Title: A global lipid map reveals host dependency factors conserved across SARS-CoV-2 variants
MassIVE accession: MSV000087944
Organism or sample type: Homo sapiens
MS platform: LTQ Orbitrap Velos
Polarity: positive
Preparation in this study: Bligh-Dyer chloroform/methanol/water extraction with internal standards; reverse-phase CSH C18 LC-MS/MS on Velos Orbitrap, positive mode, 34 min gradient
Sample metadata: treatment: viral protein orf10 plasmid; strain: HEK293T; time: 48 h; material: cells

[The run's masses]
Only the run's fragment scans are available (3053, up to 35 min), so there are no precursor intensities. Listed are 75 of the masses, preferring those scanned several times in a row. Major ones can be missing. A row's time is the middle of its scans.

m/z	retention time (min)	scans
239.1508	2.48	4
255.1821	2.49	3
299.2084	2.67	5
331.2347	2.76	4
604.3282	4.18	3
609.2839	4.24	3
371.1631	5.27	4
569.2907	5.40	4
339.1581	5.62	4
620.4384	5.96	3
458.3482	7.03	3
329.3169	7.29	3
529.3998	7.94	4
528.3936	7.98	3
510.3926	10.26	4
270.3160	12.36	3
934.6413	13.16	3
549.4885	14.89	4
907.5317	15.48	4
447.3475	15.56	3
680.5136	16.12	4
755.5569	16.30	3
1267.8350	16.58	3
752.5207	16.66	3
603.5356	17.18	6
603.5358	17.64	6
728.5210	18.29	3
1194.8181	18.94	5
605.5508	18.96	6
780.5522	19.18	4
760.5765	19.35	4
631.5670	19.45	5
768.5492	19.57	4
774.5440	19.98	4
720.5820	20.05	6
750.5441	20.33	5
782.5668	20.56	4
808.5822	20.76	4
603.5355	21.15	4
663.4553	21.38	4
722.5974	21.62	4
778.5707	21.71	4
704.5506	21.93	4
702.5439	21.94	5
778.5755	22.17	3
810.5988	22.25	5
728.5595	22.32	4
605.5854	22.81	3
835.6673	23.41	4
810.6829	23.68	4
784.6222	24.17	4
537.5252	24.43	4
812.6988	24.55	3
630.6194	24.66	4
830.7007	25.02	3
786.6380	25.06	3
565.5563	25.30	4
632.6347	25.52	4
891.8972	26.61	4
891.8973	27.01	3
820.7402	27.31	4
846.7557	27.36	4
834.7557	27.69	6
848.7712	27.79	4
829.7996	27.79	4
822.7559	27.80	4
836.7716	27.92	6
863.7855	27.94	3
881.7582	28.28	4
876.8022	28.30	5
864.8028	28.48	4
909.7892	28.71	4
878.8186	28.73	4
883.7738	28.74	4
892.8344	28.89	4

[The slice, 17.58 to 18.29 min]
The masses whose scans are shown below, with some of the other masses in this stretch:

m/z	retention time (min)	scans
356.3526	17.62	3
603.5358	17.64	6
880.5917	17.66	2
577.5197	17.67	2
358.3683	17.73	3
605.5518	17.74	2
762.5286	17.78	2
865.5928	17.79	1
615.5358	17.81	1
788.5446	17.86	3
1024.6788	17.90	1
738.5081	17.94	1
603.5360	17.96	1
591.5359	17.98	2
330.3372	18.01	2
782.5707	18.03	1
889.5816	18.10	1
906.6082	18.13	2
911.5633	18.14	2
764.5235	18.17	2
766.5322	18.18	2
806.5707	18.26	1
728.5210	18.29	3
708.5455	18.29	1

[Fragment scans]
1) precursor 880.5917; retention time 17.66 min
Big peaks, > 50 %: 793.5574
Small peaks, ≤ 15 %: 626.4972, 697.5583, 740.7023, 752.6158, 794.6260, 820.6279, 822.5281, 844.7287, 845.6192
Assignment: A weak lead: PI 36:2, C45H83O13P, [M+NH4]+. Estimated probability 0.58.
Assigned peaks: m/z 793.5574 C42H82O11P+ loss of C3H5NO2

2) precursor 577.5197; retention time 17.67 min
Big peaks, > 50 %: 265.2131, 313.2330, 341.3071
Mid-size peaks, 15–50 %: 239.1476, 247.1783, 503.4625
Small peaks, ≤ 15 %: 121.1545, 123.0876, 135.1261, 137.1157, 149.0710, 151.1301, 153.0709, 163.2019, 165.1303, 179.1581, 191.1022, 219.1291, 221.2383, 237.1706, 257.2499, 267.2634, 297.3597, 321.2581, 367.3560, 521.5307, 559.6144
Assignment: Tentative composition C37H69O4+. Some main peaks are unassigned, so the spectrum may be mixed.

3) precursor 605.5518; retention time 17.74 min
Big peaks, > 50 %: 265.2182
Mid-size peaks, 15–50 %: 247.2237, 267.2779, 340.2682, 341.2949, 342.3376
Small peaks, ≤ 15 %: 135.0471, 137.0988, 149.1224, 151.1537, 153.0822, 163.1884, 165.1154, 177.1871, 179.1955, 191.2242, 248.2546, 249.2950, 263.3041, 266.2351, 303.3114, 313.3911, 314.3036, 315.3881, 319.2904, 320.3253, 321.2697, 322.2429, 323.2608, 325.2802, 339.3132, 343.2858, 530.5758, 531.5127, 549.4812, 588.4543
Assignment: The ion is C39H73O4+. A better scan would help confirm this. Some main peaks are unassigned, so the spectrum may be mixed.

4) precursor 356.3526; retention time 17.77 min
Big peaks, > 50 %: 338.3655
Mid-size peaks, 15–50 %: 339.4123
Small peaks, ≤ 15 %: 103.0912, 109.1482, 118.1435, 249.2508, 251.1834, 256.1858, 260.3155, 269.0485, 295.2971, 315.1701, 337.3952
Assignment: The ion is C22H46NO2+. Some main peaks are unassigned, so the spectrum may be mixed.

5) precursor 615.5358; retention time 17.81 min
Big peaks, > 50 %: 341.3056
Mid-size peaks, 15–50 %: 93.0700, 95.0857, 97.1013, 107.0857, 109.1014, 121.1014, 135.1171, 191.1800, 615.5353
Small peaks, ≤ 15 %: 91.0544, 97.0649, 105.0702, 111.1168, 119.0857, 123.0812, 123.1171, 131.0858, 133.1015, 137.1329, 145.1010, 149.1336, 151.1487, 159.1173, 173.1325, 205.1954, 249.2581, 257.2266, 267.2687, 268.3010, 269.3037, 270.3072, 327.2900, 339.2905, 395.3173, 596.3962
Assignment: Tentative composition C40H71O4+. Estimated probability 0.87. Class: Glycerolipids.
Assigned peaks: m/z 91.0544 C7H7+ | m/z 93.0700 C7H9+ | m/z 95.0857 C7H11+ | m/z 97.0649 C6H9O+ | m/z 97.1013 C7H13+ | m/z 105.0702 C8H9+ | m/z 107.0857 C8H11+ | m/z 109.1014 C8H13+ | m/z 111.1168 C8H15+ | m/z 119.0857 C9H11+ | m/z 121.1014 C9H13+ | m/z 123.1171 C9H15+ | m/z 131.0858 C10H11+ | m/z 133.1015 C10H13+ | m/z 135.1171 C10H15+ | m/z 137.1329 C10H17+ | m/z 145.1010 C11H13+ | m/z 149.1336 C11H17+ | m/z 159.1173 C12H15+ | m/z 173.1325 C13H17+ | m/z 191.1800 C14H23+ | m/z 257.2266 C19H29+ | m/z 267.2687 C18H35O+ | m/z 327.2900 C20H39O3+ | m/z 341.3056 C21H41O3+ | m/z 395.3173 C24H43O4+ | m/z 615.5353 precursor

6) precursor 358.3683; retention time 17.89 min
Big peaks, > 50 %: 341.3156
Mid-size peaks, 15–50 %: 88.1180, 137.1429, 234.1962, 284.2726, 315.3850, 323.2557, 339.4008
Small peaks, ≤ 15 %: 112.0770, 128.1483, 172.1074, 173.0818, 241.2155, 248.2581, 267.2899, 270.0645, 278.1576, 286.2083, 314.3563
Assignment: Tentative composition C22H48NO2+.

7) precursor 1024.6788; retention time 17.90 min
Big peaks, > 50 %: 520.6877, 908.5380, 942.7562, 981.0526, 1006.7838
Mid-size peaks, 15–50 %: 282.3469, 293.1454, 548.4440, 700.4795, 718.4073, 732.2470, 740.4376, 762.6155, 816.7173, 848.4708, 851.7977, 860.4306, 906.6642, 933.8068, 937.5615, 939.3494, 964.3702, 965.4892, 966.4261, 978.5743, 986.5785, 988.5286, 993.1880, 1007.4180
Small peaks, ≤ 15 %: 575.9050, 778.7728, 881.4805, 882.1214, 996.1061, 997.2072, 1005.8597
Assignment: Tentative composition C52H98NO18+. A better scan would help confirm this. Some main peaks are unassigned, so the spectrum may be mixed.

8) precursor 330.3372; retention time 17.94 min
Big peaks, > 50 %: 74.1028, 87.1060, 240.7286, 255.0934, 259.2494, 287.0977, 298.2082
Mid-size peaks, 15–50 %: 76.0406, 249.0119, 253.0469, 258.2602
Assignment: Tentative composition C20H44NO2+. Some main peaks are unassigned, so the spectrum may be mixed.

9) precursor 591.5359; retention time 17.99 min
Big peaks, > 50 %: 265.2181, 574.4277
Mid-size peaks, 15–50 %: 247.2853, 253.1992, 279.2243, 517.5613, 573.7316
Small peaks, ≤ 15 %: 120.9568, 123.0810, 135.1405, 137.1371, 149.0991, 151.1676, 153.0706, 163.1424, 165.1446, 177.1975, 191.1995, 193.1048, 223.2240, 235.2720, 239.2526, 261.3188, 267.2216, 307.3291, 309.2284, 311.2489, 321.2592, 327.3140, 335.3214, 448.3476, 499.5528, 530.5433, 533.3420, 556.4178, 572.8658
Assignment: Tentative composition C38H71O4+. Some main peaks are unassigned, so the spectrum may be mixed.

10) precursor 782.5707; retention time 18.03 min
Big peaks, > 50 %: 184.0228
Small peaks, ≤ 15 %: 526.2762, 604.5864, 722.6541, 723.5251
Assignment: Tentative composition C44H81NO8P+.

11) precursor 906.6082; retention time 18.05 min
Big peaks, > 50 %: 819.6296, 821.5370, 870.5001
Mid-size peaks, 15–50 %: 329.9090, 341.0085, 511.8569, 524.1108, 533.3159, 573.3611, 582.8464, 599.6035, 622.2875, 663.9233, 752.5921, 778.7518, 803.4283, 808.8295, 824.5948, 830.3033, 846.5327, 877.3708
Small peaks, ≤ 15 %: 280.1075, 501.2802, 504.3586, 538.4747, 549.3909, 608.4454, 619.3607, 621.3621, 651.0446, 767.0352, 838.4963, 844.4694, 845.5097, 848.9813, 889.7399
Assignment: Tentative composition C47H89NO13P+. A better scan would help confirm this. Some main peaks are unassigned, so the spectrum may be mixed.

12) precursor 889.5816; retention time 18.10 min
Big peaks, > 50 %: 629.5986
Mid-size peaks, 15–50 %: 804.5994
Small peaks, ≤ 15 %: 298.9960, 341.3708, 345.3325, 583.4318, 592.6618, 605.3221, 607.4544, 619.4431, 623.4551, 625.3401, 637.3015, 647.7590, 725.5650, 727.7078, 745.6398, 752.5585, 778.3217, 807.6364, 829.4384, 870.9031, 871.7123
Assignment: A weak lead: PI 38:3, C47H85O13P, [M+H]+. A better scan would help confirm this. Estimated probability 0.69.
Assigned peaks: m/z 629.5986 C39H82O3P+

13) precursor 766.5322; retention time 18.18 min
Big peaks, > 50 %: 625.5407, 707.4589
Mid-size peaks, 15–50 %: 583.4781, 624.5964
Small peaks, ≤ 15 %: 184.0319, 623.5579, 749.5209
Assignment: Tentative composition C43H75NO8P+. The selected precursor is its M+2 isotope peak.

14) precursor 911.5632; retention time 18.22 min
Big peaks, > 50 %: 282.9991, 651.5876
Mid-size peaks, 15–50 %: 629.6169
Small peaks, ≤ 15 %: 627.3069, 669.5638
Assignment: Elutes with scan 12, and together they fit one molecule, C47H85O13P, as [M+H]+ there and [M+Na]+ here. So this ion is probably C47H85NaO13P+.
Assigned peaks: m/z 282.9991 C9H9NaO7P+ | m/z 669.5638 C38H78NaO7+

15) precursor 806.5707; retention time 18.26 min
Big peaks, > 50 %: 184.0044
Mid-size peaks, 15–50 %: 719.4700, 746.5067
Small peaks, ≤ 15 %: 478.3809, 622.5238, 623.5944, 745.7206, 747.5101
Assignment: Tentative composition C46H81NO8P+.

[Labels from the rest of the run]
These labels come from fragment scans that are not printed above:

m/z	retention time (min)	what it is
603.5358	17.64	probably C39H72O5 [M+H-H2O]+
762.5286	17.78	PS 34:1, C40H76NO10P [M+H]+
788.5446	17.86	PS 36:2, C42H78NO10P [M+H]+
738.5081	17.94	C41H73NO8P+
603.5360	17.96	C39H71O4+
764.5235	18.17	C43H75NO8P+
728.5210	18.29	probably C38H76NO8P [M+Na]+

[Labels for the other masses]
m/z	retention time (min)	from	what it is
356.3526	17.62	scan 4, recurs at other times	probably C22H46NO2+ (the spectrum may be mixed) (perhaps background, or a peak's tail)
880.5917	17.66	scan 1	tentatively PI 36:2, C45H83O13P [M+NH4]+
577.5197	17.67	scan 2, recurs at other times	tentatively C37H69O4+ (the spectrum may be mixed) (perhaps background, or a peak's tail)
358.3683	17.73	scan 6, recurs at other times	tentatively C22H48NO2+ (perhaps background, or a peak's tail)
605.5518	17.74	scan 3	probably C39H73O4+ (the spectrum may be mixed)
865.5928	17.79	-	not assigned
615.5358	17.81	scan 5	tentatively C40H71O4+
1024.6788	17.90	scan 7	tentatively C52H98NO18+ (the spectrum may be mixed)
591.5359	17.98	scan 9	tentatively C38H71O4+ (the spectrum may be mixed)
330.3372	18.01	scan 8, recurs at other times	tentatively C20H44NO2+ (the spectrum may be mixed) (perhaps background, or a peak's tail)
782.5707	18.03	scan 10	tentatively C44H81NO8P+
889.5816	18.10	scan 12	tentatively PI 38:3, C47H85O13P [M+H]+
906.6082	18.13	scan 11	tentatively C47H89NO13P+ (the spectrum may be mixed)
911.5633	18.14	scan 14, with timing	probably [M+Na]+ of the molecule that gives 889.5816 (tentatively PI 38:3)
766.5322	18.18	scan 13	perhaps an isotope peak of C43H75NO8P+
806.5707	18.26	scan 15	tentatively C46H81NO8P+
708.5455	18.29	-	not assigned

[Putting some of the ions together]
- At 18.10 min, 2 masses probably come from one molecule, tentatively PI 38:3 (C47H85O13P): 889.5816 [M+H]+ and 911.5633 [M+Na]+.